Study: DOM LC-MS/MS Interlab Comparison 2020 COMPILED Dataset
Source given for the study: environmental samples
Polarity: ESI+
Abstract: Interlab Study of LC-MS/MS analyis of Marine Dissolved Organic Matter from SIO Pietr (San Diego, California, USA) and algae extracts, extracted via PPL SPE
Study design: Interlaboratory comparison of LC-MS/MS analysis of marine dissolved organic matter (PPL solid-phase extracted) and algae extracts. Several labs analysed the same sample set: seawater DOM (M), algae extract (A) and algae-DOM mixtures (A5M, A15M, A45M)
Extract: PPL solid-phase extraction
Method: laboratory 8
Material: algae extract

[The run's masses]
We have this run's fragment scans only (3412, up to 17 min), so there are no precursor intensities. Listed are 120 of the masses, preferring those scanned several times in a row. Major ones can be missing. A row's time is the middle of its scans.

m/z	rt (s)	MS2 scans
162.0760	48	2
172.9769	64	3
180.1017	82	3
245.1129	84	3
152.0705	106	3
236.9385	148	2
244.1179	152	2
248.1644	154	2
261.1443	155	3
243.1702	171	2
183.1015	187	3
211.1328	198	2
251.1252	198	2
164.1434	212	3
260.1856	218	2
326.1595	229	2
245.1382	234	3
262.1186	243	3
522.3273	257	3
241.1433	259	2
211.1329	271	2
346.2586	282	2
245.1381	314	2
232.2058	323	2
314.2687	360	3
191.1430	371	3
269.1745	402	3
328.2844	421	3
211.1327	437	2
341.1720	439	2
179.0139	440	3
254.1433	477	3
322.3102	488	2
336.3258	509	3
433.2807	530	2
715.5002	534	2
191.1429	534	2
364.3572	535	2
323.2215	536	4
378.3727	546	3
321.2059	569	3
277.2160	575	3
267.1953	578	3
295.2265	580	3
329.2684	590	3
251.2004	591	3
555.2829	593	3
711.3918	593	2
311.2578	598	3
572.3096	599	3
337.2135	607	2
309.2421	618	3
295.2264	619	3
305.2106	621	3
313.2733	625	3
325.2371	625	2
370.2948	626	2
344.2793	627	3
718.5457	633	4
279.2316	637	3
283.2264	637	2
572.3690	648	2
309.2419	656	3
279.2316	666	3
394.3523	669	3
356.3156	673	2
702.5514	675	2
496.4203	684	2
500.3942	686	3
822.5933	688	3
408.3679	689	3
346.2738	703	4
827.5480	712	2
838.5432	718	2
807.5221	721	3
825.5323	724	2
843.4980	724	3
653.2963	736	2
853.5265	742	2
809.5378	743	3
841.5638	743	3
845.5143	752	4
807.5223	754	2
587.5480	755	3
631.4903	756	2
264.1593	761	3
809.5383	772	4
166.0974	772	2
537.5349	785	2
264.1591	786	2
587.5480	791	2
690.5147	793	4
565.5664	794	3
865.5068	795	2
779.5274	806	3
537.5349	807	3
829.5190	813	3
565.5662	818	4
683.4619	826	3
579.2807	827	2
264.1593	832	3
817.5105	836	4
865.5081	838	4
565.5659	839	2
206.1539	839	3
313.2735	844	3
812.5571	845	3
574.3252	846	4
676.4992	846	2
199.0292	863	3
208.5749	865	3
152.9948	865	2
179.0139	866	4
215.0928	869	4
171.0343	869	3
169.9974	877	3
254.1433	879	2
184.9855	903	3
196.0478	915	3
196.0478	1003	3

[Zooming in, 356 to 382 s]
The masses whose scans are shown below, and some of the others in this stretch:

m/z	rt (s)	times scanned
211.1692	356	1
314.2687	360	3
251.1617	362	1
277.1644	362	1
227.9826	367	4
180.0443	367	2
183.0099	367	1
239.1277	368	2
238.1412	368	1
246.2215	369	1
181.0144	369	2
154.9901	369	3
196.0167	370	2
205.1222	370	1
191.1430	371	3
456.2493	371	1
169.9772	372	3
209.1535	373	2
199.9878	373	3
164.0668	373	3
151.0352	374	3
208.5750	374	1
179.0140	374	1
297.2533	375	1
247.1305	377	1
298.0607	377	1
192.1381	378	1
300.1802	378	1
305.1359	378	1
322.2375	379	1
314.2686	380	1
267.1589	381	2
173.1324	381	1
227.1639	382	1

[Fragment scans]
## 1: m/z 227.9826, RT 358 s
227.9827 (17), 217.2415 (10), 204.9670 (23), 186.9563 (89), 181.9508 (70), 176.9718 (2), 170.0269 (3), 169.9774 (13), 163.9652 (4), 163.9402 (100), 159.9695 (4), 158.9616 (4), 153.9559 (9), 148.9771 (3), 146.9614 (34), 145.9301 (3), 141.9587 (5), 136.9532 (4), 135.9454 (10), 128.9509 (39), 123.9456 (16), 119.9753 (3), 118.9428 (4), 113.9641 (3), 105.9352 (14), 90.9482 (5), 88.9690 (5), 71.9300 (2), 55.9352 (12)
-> Likely inorganic or metal-containing ion. (p = 0.80)

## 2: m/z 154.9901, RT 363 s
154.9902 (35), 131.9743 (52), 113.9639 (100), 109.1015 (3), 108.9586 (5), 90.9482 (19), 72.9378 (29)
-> Likely inorganic or metal-containing ion. (p = 0.80)

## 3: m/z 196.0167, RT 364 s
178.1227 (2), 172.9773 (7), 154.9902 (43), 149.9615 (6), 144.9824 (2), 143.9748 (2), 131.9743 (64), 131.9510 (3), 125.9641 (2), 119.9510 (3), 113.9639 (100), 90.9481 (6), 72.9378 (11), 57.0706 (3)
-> Likely inorganic or metal-containing ion. (p = 0.80)

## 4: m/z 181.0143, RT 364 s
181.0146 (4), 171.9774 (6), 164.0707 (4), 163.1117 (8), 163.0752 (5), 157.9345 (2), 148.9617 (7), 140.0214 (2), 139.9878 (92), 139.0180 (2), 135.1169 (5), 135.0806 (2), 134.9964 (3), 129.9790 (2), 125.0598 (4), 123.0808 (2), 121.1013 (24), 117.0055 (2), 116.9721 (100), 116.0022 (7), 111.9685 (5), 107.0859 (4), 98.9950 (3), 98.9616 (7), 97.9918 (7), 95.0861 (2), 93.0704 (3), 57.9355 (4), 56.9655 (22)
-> Likely inorganic or metal-containing ion. (p = 0.80)

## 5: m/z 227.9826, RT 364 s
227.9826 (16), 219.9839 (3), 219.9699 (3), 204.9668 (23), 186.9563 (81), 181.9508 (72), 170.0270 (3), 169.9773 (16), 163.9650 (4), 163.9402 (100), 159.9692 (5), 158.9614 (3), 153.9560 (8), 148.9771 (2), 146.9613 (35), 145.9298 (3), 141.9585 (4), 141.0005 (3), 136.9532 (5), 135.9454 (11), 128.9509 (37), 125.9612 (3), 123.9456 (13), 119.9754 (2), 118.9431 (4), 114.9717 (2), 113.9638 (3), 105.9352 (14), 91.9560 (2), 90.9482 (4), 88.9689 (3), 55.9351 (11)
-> Likely inorganic or metal-containing ion. (p = 0.80)

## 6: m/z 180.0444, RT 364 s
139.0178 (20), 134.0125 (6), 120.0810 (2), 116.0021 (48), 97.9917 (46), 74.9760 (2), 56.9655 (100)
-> Reads as calcium adduct ion (CaC6H10N3O+). (p = 0.94)

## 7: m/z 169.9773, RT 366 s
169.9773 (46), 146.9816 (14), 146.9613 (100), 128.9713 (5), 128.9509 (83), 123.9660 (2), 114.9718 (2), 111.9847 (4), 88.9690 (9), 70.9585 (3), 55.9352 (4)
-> Likely inorganic or metal-containing ion. (p = 0.80)

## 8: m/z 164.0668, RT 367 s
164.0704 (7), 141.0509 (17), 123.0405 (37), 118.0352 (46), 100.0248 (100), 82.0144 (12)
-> Reads as magnesium adduct ion (MgC6H10N3O+). (p = 0.56)

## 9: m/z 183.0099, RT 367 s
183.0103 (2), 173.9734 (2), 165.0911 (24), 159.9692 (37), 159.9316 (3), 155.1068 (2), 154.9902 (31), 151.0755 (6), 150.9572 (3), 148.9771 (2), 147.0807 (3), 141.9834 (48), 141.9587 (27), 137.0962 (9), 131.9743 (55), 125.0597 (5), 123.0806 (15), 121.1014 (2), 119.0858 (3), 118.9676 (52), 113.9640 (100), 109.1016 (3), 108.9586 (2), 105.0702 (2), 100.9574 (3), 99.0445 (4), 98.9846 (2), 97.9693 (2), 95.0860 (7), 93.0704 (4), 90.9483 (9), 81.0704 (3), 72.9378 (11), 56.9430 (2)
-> Likely inorganic or metal-containing ion. (p = 0.80)

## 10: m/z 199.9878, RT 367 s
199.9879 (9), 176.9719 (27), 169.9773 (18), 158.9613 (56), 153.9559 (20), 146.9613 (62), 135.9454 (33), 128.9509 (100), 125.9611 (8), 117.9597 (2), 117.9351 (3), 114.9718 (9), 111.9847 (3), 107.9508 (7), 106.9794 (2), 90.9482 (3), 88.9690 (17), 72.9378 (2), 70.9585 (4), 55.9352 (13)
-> Likely inorganic or metal-containing ion. (p = 0.80)

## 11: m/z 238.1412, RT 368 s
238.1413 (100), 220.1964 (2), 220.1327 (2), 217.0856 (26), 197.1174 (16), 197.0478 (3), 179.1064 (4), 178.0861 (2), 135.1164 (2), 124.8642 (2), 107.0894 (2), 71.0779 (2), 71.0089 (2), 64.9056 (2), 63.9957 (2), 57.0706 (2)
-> Ion formula probably C11H21NNaO3+. This ion alone may not settle the call.

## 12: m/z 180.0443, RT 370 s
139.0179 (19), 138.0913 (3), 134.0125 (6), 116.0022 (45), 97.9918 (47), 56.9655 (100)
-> Reads as calcium adduct ion (CaC6H10N3O+). (p = 0.94)

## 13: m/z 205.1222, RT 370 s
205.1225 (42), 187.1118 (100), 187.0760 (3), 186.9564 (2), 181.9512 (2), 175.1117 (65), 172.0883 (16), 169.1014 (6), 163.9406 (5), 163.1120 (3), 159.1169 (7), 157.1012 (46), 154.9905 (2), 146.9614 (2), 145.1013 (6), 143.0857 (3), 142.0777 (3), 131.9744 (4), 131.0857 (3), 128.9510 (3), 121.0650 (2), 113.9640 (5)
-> Composition C13H17O2+; not identified further. (p = 1.00).
Fragment ions:
205.1225 C13H17O2+ (precursor)
187.1118 C13H15O+ (H2O lost)
175.1117 C12H15O+ (CH2O lost)
172.0883 C12H12O+•
169.1014 C13H13+ (2 H2O lost)
159.1169 C12H15+ (CH2O2 lost)
157.1012 C12H13+ (CH4O2 lost)
145.1013 C11H13+ (C2H4O2 lost)

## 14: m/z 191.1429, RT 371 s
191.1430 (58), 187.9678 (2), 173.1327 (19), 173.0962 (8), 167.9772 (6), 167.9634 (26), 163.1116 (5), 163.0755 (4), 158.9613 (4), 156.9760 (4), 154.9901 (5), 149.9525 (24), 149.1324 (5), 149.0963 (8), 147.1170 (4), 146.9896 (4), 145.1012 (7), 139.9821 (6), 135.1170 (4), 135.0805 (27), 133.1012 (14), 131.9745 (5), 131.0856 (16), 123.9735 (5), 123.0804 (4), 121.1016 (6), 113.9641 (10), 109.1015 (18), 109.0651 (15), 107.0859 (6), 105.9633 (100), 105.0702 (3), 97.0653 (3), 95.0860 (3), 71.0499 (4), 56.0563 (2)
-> Composition C13H19O+; not identified further.

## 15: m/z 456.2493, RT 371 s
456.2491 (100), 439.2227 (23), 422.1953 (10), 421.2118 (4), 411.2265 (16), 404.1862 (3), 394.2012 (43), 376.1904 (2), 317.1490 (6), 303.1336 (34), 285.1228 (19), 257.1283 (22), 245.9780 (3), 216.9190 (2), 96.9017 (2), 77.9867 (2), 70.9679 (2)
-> Composition C25H34N3O5+; not identified further. (p = 0.99).
Fragment ions:
456.2491 C25H34N3O5+ (precursor)
439.2227 C25H31N2O5+ (NH3 lost)
421.2118 C25H29N2O4+ (H2O + NH3 lost)
394.2012 C24H28NO4+ (CH6N2O lost)
376.1904 C24H26NO3+
303.1336 C16H19N2O4+
257.1283 C15H17N2O2+

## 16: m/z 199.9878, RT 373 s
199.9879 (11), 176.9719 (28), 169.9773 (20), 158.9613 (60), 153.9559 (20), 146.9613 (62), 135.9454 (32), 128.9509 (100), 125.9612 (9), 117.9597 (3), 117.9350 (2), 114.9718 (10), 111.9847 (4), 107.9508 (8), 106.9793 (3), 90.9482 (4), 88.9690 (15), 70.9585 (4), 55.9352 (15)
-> Likely inorganic or metal-containing ion. (p = 0.80)

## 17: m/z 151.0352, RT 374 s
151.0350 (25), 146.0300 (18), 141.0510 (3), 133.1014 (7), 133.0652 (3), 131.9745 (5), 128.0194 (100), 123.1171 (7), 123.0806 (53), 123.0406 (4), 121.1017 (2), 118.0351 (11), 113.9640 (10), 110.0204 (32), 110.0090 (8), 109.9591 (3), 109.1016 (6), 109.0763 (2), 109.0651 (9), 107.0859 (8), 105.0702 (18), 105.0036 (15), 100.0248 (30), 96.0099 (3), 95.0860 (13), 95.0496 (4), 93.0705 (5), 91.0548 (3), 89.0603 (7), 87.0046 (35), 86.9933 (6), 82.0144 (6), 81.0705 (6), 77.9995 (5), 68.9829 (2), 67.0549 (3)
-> Reads as magnesium adduct ion (MgC5H7N2O2+). A better scan would help confirm this. (p = 0.77)

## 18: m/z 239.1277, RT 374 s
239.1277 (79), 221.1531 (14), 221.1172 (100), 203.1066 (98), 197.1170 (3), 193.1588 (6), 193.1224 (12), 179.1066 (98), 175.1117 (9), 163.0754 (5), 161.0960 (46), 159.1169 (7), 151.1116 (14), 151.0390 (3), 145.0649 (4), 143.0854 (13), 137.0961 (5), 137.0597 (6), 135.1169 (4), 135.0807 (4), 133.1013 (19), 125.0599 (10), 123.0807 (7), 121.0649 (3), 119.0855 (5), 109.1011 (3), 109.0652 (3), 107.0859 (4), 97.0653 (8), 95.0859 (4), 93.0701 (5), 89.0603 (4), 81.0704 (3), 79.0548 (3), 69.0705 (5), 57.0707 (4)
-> Ion C13H19O4+, likely [M+H]+ of C13H18O4; structure open. (p = 0.77).
Fragment ions:
239.1277 C13H19O4+ (precursor)
221.1172 C13H17O3+ (H2O lost)
203.1066 C13H15O2+ (2 H2O lost)
193.1224 C12H17O2+ (CH2O2 lost)
179.1066 C11H15O2+ (C2H4O2 lost)
175.1117 C12H15O+ (CH2O2 + H2O lost)
163.0754 C10H11O2+ (C3H8O2 lost)
161.0960 C11H13O+ (C2H6O3 lost)
159.1169 C12H15+ (CH4O4 lost)
151.1116 C10H15O+ (C3H4O3 lost)
143.0854 C11H11+
137.0961 C9H13O+
137.0597 C8H9O2+
135.1169 C10H15+
135.0807 C9H11O+
133.1013 C10H13+
125.0599 C7H9O2+
123.0807 C8H11O+
119.0855 C9H11+
107.0859 C8H11+
97.0653 C6H9O+
93.0701 C7H9+
69.0705 C5H9+

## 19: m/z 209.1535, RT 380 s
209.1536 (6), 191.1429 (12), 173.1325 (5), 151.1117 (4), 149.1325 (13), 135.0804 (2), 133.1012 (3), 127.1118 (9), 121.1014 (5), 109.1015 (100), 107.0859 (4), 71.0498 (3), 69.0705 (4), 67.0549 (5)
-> Composition C13H21O2+; not identified further. (p = 1.00).
Fragment ions:
209.1536 C13H21O2+ (precursor)
191.1429 C13H19O+ (H2O lost)
173.1325 C13H17+ (2 H2O lost)
151.1117 C10H15O+ (C3H6O lost)
149.1325 C11H17+ (C2H4O2 lost)
127.1118 C8H15O+ (C5H6O lost)
121.1014 C9H13+ (C4H8O2 lost)
109.1015 C8H13+
107.0859 C8H11+
67.0549 C5H7+

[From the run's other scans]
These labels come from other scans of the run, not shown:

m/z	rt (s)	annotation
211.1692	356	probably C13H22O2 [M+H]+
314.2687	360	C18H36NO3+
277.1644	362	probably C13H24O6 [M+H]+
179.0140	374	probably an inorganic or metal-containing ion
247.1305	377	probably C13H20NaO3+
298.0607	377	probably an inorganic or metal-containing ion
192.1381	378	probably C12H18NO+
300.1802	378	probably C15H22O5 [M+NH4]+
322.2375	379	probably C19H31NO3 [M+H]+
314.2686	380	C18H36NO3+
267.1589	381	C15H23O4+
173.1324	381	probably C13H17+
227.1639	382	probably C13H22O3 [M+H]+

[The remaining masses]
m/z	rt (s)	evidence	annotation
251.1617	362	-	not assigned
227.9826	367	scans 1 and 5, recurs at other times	probably an inorganic or metal-containing ion (perhaps background, or a peak's tail)
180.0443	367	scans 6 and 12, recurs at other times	probably a calcium adduct ion (perhaps background, or a peak's tail)
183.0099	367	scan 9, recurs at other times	probably an inorganic or metal-containing ion (perhaps background, or a peak's tail)
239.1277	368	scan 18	probably C13H18O4 [M+H]+
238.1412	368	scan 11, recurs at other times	tentatively C11H21NNaO3+ (perhaps background, or a peak's tail)
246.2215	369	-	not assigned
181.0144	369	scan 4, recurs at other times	probably an inorganic or metal-containing ion (perhaps background, or a peak's tail)
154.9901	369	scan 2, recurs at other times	probably an inorganic or metal-containing ion (perhaps background, or a peak's tail)
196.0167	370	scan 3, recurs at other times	probably an inorganic or metal-containing ion (perhaps background, or a peak's tail)
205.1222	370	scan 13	C13H17O2+
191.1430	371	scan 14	probably C13H19O+
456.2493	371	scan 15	C25H34N3O5+
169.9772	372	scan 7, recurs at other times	probably an inorganic or metal-containing ion (perhaps background, or a peak's tail)
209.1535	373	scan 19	C13H21O2+
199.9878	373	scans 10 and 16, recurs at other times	probably an inorganic or metal-containing ion (perhaps background, or a peak's tail)
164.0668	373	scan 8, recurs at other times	probably a magnesium adduct ion (perhaps background, or a peak's tail)
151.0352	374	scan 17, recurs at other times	probably a magnesium adduct ion (perhaps background, or a peak's tail)
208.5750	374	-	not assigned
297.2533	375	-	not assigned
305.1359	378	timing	probably [M+Na]+ of the molecule that gives 300.1802 (C15H22O5)

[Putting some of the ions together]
- At 378 s, 2 masses probably come from one molecule, C15H22O5: 300.1802 [M+NH4]+ and 305.1359 [M+Na]+.